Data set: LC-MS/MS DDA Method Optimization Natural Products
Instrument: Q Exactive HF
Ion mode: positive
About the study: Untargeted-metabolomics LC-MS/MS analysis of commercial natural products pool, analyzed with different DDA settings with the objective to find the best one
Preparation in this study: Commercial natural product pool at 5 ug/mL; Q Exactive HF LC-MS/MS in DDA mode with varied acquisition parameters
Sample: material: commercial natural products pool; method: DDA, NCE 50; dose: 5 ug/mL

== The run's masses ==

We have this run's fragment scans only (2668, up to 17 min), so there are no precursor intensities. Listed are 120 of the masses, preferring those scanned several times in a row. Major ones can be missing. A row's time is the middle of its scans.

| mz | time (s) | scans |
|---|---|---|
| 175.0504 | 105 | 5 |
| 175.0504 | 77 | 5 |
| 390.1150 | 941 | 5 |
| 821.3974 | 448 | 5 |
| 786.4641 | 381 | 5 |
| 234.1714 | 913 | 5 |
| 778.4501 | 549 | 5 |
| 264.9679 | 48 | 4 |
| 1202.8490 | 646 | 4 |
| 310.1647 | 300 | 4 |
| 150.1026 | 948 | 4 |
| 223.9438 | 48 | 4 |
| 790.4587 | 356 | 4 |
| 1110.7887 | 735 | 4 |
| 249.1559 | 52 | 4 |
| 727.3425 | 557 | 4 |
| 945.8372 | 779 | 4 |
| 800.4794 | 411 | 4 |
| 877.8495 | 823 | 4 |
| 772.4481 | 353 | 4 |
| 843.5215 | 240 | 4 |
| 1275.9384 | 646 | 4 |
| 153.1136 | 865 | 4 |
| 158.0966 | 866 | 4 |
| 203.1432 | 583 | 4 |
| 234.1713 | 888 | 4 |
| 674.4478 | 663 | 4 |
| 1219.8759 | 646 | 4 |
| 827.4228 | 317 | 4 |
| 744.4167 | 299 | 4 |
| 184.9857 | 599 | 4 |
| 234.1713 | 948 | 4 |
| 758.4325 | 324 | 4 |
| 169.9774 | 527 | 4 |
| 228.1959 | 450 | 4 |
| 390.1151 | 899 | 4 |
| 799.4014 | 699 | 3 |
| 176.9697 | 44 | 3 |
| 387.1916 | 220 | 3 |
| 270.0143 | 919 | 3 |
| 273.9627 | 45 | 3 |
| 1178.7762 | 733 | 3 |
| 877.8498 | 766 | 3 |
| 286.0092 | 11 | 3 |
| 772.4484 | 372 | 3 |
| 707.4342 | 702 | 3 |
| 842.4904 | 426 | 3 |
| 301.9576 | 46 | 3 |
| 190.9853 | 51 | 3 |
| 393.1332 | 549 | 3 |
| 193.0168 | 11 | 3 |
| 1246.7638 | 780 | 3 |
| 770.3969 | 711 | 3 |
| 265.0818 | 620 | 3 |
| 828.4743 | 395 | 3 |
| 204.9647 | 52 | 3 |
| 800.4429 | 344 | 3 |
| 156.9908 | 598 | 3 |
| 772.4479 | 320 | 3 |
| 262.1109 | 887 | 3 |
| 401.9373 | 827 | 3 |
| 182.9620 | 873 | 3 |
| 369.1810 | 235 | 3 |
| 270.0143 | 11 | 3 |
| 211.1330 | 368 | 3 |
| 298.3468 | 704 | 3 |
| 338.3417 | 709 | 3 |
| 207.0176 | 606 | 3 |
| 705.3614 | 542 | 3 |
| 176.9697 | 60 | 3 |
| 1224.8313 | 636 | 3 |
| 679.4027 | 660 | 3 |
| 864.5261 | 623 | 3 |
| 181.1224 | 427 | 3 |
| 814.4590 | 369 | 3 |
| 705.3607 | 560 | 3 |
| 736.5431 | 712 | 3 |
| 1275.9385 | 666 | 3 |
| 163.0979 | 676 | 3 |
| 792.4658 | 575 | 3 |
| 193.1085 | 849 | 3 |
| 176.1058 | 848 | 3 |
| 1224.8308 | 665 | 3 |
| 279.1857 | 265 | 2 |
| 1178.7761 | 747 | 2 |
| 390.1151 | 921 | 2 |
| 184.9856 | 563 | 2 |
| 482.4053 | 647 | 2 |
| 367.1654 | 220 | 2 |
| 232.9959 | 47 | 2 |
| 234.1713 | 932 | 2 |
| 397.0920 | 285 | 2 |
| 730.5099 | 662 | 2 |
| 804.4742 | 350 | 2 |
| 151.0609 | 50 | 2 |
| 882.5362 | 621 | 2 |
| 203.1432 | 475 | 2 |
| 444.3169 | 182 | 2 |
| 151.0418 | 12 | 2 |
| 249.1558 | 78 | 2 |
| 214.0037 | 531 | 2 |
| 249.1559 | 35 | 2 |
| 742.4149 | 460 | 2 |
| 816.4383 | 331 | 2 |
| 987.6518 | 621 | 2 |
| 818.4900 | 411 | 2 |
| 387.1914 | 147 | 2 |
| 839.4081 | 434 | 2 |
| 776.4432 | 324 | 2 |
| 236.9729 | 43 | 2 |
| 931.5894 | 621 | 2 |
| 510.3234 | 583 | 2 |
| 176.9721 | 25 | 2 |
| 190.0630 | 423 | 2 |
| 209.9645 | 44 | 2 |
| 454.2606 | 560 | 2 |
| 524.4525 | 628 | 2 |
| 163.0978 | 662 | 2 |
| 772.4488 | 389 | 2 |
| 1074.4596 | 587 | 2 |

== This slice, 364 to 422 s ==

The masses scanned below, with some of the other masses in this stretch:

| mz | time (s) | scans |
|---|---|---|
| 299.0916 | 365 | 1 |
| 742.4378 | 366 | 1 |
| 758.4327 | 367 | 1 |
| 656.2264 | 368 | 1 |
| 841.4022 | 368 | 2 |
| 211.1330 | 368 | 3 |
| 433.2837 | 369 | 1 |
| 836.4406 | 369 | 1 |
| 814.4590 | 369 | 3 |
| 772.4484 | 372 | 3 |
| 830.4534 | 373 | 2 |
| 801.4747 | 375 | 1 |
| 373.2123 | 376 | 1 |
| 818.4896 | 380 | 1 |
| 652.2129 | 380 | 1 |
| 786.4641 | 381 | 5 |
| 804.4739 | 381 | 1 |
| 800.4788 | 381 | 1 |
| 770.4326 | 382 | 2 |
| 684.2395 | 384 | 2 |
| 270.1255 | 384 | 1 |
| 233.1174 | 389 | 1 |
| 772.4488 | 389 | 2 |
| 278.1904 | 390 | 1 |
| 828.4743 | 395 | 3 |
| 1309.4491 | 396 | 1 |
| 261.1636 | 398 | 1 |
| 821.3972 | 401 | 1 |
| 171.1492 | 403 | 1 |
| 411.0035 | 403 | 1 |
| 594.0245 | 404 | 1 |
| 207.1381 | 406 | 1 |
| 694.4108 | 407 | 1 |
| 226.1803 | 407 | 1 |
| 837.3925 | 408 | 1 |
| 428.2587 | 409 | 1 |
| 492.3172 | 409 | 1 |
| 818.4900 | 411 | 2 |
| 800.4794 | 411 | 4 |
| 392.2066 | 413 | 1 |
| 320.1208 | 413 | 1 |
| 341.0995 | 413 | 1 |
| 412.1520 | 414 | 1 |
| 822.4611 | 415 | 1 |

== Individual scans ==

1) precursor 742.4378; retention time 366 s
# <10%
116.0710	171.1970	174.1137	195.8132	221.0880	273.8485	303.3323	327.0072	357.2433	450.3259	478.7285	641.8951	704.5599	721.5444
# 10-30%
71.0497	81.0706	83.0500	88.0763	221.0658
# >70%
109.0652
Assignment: C38H64NO13+; most likely C38H63NO13 as [M+H]+. No structure assigned. Confidence 0.90.
Annotated peaks: 71.0497 C4H7O+; 81.0706 C6H9+; 83.0500 C5H7O+; 88.0763 C4H10NO+; 109.0652 C7H9O+; 116.0710 C5H10NO2+; 174.1137 C8H16NO3+; 221.0658 C8H13O7+; 357.2433 C23H33O3+
Ranked candidates for C38H63NO13 [M+H]+: CCCC(=O)OC1C(C)OC(OC2C(C)OC(OC3C(CC=O)CC(C)CC=CC=CCC(C)OC(=O)CC(O)C3O)C(O)C2N(C)C)CC1(C)O (in silico) (13%); other (87%)

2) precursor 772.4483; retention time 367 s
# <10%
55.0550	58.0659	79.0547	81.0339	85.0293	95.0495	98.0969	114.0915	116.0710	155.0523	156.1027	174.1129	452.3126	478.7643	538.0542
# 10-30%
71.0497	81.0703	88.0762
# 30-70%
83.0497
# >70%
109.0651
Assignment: C39H66NO14+; most likely C39H65NO14 as [M+H]+. No structure assigned. Confidence 0.95. Class: Organooxygen compounds.
Annotated peaks: 55.0550 C4H7+; 58.0659 C3H8N+; 71.0497 C4H7O+; 79.0547 C6H7+; 81.0339 C5H5O+; 81.0703 C6H9+; 83.0497 C5H7O+; 85.0293 C4H5O2+; 88.0762 C4H10NO+; 95.0495 C6H7O+; 98.0969 C6H12N+; 109.0651 C7H9O+; 116.0710 C5H10NO2+; 174.1129 C8H16NO3+
Ranked candidates for C39H65NO14 [M+H]+: Leucomycin A5, CCCC(=O)OC1C(C)OC(OC2C(C)OC(OC3C(CC=O)CC(C)C(O)C=CC=CCC(C)OC(=O)CC(O)C3OC)C(O)C2N(C)C)CC1(C)O (45%); COC1C(O)CC(=O)OC(C)CC=CC=CC(O)C(C)CC(CC=O)C1OC1OC(C)C(OC2CC(C)(O)C(OC(=O)C(C)C)C(C)O2)C(N(C)C)C1O (in silico) (4%); other (51%)

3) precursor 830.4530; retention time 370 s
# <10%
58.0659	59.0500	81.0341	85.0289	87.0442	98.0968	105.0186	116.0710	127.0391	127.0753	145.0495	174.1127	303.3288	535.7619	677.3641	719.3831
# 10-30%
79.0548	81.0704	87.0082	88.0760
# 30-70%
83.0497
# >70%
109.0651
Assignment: C41H68NO16+; most likely C41H67NO16 as [M+H]+. No structure assigned. Confidence 0.96.
Annotated peaks: 58.0659 C3H8N+; 79.0548 C6H7+; 81.0341 C5H5O+; 81.0704 C6H9+; 83.0497 C5H7O+; 85.0289 C4H5O2+; 87.0082 C3H3O3+; 87.0442 C4H7O2+; 88.0760 C4H10NO+; 105.0186 C3H5O4+; 109.0651 C7H9O+; 116.0710 C5H10NO2+; 127.0391 C6H7O3+; 127.0753 C7H11O2+; 145.0495 C6H9O4+; 174.1127 C8H16NO3+

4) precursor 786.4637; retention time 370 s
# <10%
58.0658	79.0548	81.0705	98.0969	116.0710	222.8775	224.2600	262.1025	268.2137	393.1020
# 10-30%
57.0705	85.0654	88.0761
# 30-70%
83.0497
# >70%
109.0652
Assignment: [M+H]+ of C40H67NO14: Turimycin H-5, COC1C(O)CC(=O)OC(C)CC=CC=CC(O)C(C)CC(CC=O)C1OC1OC(C)C(OC2CC(C)(O)C(OC(=O)CC(C)C)C(C)O2)C(N(C)C)C1O, or an isomer much like it. Confidence 0.94.
Annotated peaks: 57.0705 C4H9+; 58.0658 C3H8N+; 79.0548 C6H7+; 81.0705 C6H9+; 83.0497 C5H7O+; 85.0654 C5H9O+; 88.0761 C4H10NO+; 98.0969 C6H12N+; 109.0652 C7H9O+; 116.0710 C5H10NO2+
Ranked candidates for C40H67NO14 [M+H]+: Turimycin H-5, COC1C(O)CC(=O)OC(C)CC=CC=CC(O)C(C)CC(CC=O)C1OC1OC(C)C(OC2CC(C)(O)C(OC(=O)CC(C)C)C(C)O2)C(N(C)C)C1O (45%); CCCC(=O)OC1C(C)OC(OC2C(C)OC(OC3C(CC=O)CC(C)C(O)C=CC=CCC(C)OC(=O)CC(O)C3OC)C(O)C2N(C)C)CC1(C)OC (5%); other (50%)

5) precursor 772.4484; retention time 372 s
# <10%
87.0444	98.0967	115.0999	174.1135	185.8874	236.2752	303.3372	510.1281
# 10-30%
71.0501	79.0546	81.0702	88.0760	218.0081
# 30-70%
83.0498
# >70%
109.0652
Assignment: C39H66NO14+; most likely C39H65NO14 as [M+H]+. No structure assigned. Confidence 0.94.
Annotated peaks: 71.0501 C4H7O+; 79.0546 C6H7+; 81.0702 C6H9+; 83.0498 C5H7O+; 87.0444 C4H7O2+; 88.0760 C4H10NO+; 109.0652 C7H9O+; 174.1135 C8H16NO3+
Ranked candidates for C39H65NO14 [M+H]+: Leucomycin A5, CCCC(=O)OC1C(C)OC(OC2C(C)OC(OC3C(CC=O)CC(C)C(O)C=CC=CCC(C)OC(=O)CC(O)C3OC)C(O)C2N(C)C)CC1(C)O (45%); COC1C(O)CC(=O)OC(C)CC=CC=CC(O)C(C)CC(CC=O)C1OC1OC(C)C(OC2CC(C)(O)C(OC(=O)C(C)C)C(C)O2)C(N(C)C)C1O (in silico) (4%); other (51%)

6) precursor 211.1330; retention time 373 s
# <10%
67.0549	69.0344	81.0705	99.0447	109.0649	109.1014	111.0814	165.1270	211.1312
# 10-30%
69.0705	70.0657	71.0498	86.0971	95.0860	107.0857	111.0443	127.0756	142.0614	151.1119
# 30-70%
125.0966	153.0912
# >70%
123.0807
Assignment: Formula only (level 4): ion C12H19O3+; adduct uncertain.
Annotated peaks: 67.0549 C5H7+; 69.0344 C4H5O+; 69.0705 C5H9+; 71.0498 C4H7O+; 81.0705 C6H9+; 95.0860 C7H11+; 99.0447 C5H7O2+; 107.0857 C8H11+; 109.0649 C7H9O+; 109.1014 C8H13+; 111.0443 C6H7O2+; 111.0814 C7H11O+; 123.0807 C8H11O+; 125.0966 C8H13O+; 127.0756 C7H11O2+; 151.1119 C10H15O+; 153.0912 C9H13O2+; 165.1270 C11H17O+; 211.1312 C12H19O3+ precursor

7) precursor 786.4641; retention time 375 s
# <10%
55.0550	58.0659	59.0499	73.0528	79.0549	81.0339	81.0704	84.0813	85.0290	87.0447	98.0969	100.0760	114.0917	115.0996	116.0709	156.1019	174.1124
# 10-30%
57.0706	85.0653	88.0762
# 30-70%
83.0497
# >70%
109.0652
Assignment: Level 3: C40H67NO14 | [M+H]+ | Turimycin H-5 or isomer | COC1C(O)CC(=O)OC(C)CC=CC=CC(O)C(C)CC(CC=O)C1OC1OC(C)C(OC2CC(C)(O)C(OC(=O)CC(C)C)C(C)O2)C(N(C)C)C1O.
Annotated peaks: 57.0706 C4H9+; 58.0659 C3H8N+; 79.0549 C6H7+; 81.0339 C5H5O+; 81.0704 C6H9+; 83.0497 C5H7O+; 84.0813 C5H10N+; 85.0653 C5H9O+; 87.0447 C4H7O2+; 88.0762 C4H10NO+; 98.0969 C6H12N+; 100.0760 C5H10NO+; 109.0652 C7H9O+; 114.0917 C6H12NO+; 116.0709 C5H10NO2+; 156.1019 C8H14NO2+; 174.1124 C8H16NO3+

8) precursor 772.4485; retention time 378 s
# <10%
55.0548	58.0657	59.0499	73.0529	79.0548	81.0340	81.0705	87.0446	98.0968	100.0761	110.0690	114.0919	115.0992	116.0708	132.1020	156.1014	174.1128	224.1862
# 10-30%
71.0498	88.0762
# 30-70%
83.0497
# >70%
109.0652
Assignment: Ion formula C39H66NO14+; adduct and structure open. Confidence 1.00. Class: Organooxygen compounds.
Annotated peaks: 71.0498 C4H7O+; 79.0548 C6H7+; 81.0705 C6H9+; 83.0497 C5H7O+; 87.0446 C4H7O2+; 88.0762 C4H10NO+; 98.0968 C6H12N+; 109.0652 C7H9O+; 116.0708 C5H10NO2+

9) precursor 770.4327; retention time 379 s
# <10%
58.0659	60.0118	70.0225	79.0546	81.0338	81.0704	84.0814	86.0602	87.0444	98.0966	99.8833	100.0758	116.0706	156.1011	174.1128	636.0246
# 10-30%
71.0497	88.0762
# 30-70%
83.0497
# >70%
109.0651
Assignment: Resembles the [M+H]+ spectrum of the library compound (COC1C(O)CC(=O)OC(C)C=CC=CCC(=O)C(C)CC(CC=O)C1OC1OC(C)C(OC2CC(C)(O)C(OC(=O)CC(C)C)C(C)O2)C(N(C)C)C1O, m/z 784.4478); the precursor differs by -CH2. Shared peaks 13, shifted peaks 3. Formula C39H63NO14, [M+H]+. Reads as one CH2 fewer (demethylated form or lower homolog). Treat the relationship as a lead only.
Annotated peaks: 58.0659 C3H8N+; 71.0497 C4H7O+; 79.0546 C6H7+; 81.0338 C5H5O+; 81.0704 C6H9+; 83.0497 C5H7O+; 84.0814 C5H10N+; 86.0602 C4H8NO+; 87.0444 C4H7O2+; 88.0762 C4H10NO+; 98.0966 C6H12N+; 100.0758 C5H10NO+; 109.0651 C7H9O+; 116.0706 C5H10NO2+; 174.1128 C8H16NO3+

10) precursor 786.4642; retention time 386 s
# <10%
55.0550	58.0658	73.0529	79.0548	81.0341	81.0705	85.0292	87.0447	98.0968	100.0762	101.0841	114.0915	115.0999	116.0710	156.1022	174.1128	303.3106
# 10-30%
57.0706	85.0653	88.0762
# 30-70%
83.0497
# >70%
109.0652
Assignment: Formula C40H67NO14, ion [M+H]+. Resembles Turimycin H-5 (COC1C(O)CC(=O)OC(C)CC=CC=CC(O)C(C)CC(CC=O)C1OC1OC(C)C(OC2CC(C)(O)C(OC(=O)CC(C)C)C(C)O2)C(N(C)C)C1O) but not peak for peak; possibly an isomer.
Annotated peaks: 57.0706 C4H9+; 58.0658 C3H8N+; 79.0548 C6H7+; 81.0341 C5H5O+; 81.0705 C6H9+; 83.0497 C5H7O+; 85.0653 C5H9O+; 87.0447 C4H7O2+; 88.0762 C4H10NO+; 98.0968 C6H12N+; 100.0762 C5H10NO+; 109.0652 C7H9O+; 114.0915 C6H12NO+; 116.0710 C5H10NO2+; 156.1022 C8H14NO2+; 174.1128 C8H16NO3+

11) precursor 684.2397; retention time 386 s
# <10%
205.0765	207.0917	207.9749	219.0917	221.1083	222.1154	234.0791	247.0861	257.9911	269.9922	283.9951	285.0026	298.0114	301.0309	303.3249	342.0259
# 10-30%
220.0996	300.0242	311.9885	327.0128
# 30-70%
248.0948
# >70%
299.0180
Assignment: Ion formula C33H43BrN5O6+; adduct and structure open. Confidence 0.92. Class: Ergoline and derivatives.
Annotated peaks: 205.0765 C14H9N2+; 219.0917 C15H11N2+; 220.0996 C15H12N2+•; 221.1083 C15H13N2+; 247.0861 C16H11N2O+; 248.0948 C16H12N2O+•; 269.9922 C14H9BrN+; 285.0026 C14H10BrN2+; 299.0180 C15H12BrN2+; 311.9885 C13H7BrN5+; 327.0128 C16H12BrN2O+

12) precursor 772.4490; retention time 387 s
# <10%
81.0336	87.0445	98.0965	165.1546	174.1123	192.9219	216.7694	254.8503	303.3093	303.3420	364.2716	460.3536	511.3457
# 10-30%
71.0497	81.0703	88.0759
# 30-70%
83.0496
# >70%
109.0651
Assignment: C39H66NO14+; most likely C39H65NO14 as [M+H]+. No structure assigned. Confidence 0.94. Class: Organooxygen compounds.
Annotated peaks: 71.0497 C4H7O+; 81.0336 C5H5O+; 81.0703 C6H9+; 83.0496 C5H7O+; 87.0445 C4H7O2+; 88.0759 C4H10NO+; 98.0965 C6H12N+; 109.0651 C7H9O+; 174.1123 C8H16NO3+
Ranked candidates for C39H65NO14 [M+H]+: Leucomycin A5, CCCC(=O)OC1C(C)OC(OC2C(C)OC(OC3C(CC=O)CC(C)C(O)C=CC=CCC(C)OC(=O)CC(O)C3OC)C(O)C2N(C)C)CC1(C)O (45%); COC1C(O)CC(=O)OC(C)CC=CC=CC(O)C(C)CC(CC=O)C1OC1OC(C)C(OC2CC(C)(O)C(OC(=O)C(C)C)C(C)O2)C(N(C)C)C1O (in silico) (4%); other (51%)

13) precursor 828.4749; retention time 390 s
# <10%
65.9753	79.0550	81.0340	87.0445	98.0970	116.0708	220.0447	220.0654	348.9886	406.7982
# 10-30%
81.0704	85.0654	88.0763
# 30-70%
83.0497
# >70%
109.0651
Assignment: Neutral formula C42H69NO15 ([M+H]+); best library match josamycin, SMILES COC1C(OC(C)=O)CC(=O)OC(C)CC=CC=CC(O)C(C)CC(CC=O)C1OC1OC(C)C(OC2CC(C)(O)C(OC(=O)CC(C)C)C(C)O2)C(N(C)C)C1O. (Organooxygen compounds).
Annotated peaks: 79.0550 C6H7+; 81.0340 C5H5O+; 81.0704 C6H9+; 83.0497 C5H7O+; 85.0654 C5H9O+ from *C(=O)CC(C)C; 87.0445 C4H7O2+; 88.0763 C4H10NO+; 98.0970 C6H12N+; 109.0651 C7H9O+; 116.0708 C5H10NO2+

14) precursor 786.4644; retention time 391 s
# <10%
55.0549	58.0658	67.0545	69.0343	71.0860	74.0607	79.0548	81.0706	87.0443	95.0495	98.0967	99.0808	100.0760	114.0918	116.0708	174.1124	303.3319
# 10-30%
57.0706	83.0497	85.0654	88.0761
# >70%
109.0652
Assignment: C40H67NO14, [M+H]+: Turimycin H-5 or an isomer (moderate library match). CC1CC(CC=O)C(OC2OC(C)C(OC3CC(C)(O)C(OC(=O)CC(C)C)C(C)O3)C(N(C)C)C2O)C(OC)C(O)CC(=O)OC(C)CC=CC=CC1O. (Organic oxygen compounds / Organooxygen compounds).
Annotated peaks: 57.0706 C4H9+; 58.0658 C3H8N+; 79.0548 C6H7+; 81.0706 C6H9+; 83.0497 C5H7O+; 85.0654 C5H9O+; 87.0443 C4H7O2+; 88.0761 C4H10NO+; 98.0967 C6H12N+; 100.0760 C5H10NO+; 109.0652 C7H9O+; 114.0918 C6H12NO+; 116.0708 C5H10NO2+; 174.1124 C8H16NO3+

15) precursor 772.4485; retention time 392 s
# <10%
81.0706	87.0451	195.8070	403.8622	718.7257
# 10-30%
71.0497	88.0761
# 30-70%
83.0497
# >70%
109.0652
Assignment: C39H66NO14+; most likely C39H65NO14 as [M+H]+. No structure assigned. Confidence 0.93. Class: Organooxygen compounds.
Annotated peaks: 71.0497 C4H7O+; 81.0706 C6H9+; 83.0497 C5H7O+; 87.0451 C4H7O2+; 88.0761 C4H10NO+; 109.0652 C7H9O+
Ranked candidates for C39H65NO14 [M+H]+: Leucomycin A5, CCCC(=O)OC1C(C)OC(OC2C(C)OC(OC3C(CC=O)CC(C)C(O)C=CC=CCC(C)OC(=O)CC(O)C3OC)C(O)C2N(C)C)CC1(C)O (45%); COC1C(O)CC(=O)OC(C)CC=CC=CC(O)C(C)CC(CC=O)C1OC1OC(C)C(OC2CC(C)(O)C(OC(=O)C(C)C)C(C)O2)C(N(C)C)C1O (in silico) (4%); other (51%)

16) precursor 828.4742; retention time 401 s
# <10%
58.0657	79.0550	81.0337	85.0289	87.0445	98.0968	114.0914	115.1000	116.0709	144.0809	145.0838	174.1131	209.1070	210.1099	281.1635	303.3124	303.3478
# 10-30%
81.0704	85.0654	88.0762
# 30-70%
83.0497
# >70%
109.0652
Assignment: [M+H]+ of josamycin (C42H69NO15); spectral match. COC1C(OC(C)=O)CC(=O)OC(C)CC=CC=CC(O)C(C)CC(CC=O)C1OC1OC(C)C(OC2CC(C)(O)C(OC(=O)CC(C)C)C(C)O2)C(N(C)C)C1O. Compound class: Organic oxygen compounds > Organooxygen compounds.
Annotated peaks: 79.0550 C6H7+; 81.0337 C5H5O+; 81.0704 C6H9+; 83.0497 C5H7O+; 85.0654 C5H9O+ from *C(=O)CC(C)C; 87.0445 C4H7O2+; 88.0762 C4H10NO+; 98.0968 C6H12N+; 109.0652 C7H9O+; 114.0914 C6H12NO+; 116.0709 C5H10NO2+; 174.1131 C8H16NO3+

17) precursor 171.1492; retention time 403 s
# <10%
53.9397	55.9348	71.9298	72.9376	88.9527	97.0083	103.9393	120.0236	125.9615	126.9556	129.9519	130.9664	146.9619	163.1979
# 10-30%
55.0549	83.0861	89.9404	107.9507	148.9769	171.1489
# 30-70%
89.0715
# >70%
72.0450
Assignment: C9H19N2O+; most likely C9H18N2O as [M+H]+. No structure assigned. Confidence 0.90.
Annotated peaks: 55.0549 C4H7+; 72.0450 C3H6NO+; 83.0861 C6H11+; 89.0715 C3H9N2O+; 171.1489 C9H19N2O+ precursor
Ranked candidates for C9H18N2O [M+H]+: 3-Cyclohexyl-1,1-dimethylurea, CN(C)C(=O)NC1CCCCC1 (36%); other (64%)

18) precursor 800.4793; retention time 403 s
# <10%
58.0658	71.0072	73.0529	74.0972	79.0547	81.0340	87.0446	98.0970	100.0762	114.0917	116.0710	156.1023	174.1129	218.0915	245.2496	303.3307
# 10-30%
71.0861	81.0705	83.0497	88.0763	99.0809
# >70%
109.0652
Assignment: Ion formula C41H70NO14+; adduct and structure open. Confidence 1.00. Class: Fatty Acyls.
Annotated peaks: 58.0658 C3H8N+; 71.0861 C5H11+; 79.0547 C6H7+; 81.0705 C6H9+; 83.0497 C5H7O+; 88.0763 C4H10NO+; 98.0970 C6H12N+; 99.0809 C6H11O+; 109.0652 C7H9O+; 116.0710 C5H10NO2+; 174.1129 C8H16NO3+

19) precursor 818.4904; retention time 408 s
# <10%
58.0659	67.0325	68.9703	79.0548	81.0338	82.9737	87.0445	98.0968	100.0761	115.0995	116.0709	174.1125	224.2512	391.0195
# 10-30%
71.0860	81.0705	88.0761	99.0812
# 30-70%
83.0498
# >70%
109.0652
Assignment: Ion formula C41H72NO15+; adduct and structure open. Confidence 0.99.
Annotated peaks: 58.0659 C3H8N+; 71.0860 C5H11+; 79.0548 C6H7+; 81.0705 C6H9+; 83.0498 C5H7O+; 87.0445 C4H7O2+; 88.0761 C4H10NO+; 98.0968 C6H12N+; 99.0812 C6H11O+; 109.0652 C7H9O+; 174.1125 C8H16NO3+

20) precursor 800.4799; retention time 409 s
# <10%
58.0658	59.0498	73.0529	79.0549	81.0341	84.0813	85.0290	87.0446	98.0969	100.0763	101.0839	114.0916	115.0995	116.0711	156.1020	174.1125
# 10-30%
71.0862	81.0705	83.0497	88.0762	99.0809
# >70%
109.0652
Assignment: Ion formula C41H70NO14+; adduct and structure open. Confidence 1.00. Class: Fatty Acyls.
Annotated peaks: 71.0862 C5H11+; 79.0549 C6H7+; 81.0705 C6H9+; 83.0497 C5H7O+; 87.0446 C4H7O2+; 88.0762 C4H10NO+; 98.0969 C6H12N+; 99.0809 C6H11O+; 109.0652 C7H9O+; 116.0711 C5H10NO2+; 174.1125 C8H16NO3+

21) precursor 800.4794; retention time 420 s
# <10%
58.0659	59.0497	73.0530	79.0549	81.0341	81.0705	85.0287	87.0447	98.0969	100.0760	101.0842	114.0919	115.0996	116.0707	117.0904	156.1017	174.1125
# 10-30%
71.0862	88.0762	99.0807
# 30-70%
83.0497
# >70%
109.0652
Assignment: Ion formula C41H70NO14+; adduct and structure open. Confidence 1.00. Class: Fatty Acyls.
Annotated peaks: 71.0862 C5H11+; 79.0549 C6H7+; 81.0705 C6H9+; 83.0497 C5H7O+; 88.0762 C4H10NO+; 98.0969 C6H12N+; 99.0807 C6H11O+; 109.0652 C7H9O+; 116.0707 C5H10NO2+

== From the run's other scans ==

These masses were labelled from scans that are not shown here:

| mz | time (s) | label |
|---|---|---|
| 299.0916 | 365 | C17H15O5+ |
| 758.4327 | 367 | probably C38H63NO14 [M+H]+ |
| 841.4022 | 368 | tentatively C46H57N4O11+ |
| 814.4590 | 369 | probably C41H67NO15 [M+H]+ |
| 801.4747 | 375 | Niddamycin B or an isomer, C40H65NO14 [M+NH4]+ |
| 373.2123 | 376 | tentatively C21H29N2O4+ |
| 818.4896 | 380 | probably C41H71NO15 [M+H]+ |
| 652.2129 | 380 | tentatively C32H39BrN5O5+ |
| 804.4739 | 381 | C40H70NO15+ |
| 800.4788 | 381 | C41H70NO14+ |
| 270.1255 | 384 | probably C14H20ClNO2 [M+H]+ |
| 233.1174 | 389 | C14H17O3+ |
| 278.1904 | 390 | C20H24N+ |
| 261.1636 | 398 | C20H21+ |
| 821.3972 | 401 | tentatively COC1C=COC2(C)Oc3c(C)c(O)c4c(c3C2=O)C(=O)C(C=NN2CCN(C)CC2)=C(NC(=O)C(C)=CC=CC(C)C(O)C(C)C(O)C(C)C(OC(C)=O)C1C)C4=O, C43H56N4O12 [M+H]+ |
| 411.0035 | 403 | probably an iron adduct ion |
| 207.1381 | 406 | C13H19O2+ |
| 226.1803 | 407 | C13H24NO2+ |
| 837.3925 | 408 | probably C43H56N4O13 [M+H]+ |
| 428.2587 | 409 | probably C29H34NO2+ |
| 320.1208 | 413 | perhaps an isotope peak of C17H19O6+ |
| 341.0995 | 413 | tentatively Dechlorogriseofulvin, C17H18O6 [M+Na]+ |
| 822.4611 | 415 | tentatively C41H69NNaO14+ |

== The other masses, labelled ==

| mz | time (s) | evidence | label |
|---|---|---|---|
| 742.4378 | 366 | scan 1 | probably C38H63NO13 [M+H]+ |
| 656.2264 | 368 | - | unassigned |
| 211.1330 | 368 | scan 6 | C12H19O3+ |
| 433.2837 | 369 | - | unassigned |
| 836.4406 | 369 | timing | probably [M+Na]+ of the molecule that gives 814.4590 (C41H67NO15) |
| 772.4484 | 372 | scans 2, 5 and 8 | probably C39H65NO14 [M+H]+ |
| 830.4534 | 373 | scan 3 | probably C41H67NO16 [M+H]+ |
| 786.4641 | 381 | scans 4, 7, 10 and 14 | Turimycin H-5 or an isomer, C40H67NO14 [M+H]+ |
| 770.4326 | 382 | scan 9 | probably C39H63NO14 [M+H]+ |
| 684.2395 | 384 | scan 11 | C33H43BrN5O6+ |
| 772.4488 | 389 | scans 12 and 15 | probably C39H65NO14 [M+H]+ |
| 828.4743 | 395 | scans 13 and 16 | putatively josamycin, C42H69NO15 [M+H]+ |
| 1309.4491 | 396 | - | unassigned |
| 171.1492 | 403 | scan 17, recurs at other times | probably C9H18N2O [M+H]+ (perhaps background, or a peak's tail) |
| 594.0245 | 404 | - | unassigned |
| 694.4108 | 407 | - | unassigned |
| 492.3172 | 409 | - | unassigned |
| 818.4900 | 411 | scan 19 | C41H72NO15+ |
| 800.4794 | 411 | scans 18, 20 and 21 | C41H70NO14+ |
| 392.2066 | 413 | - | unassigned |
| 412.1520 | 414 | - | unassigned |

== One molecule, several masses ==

- At 369 s, 2 masses probably come from one molecule, C41H67NO15: 814.4590 [M+H]+ and 836.4406 [M+Na]+.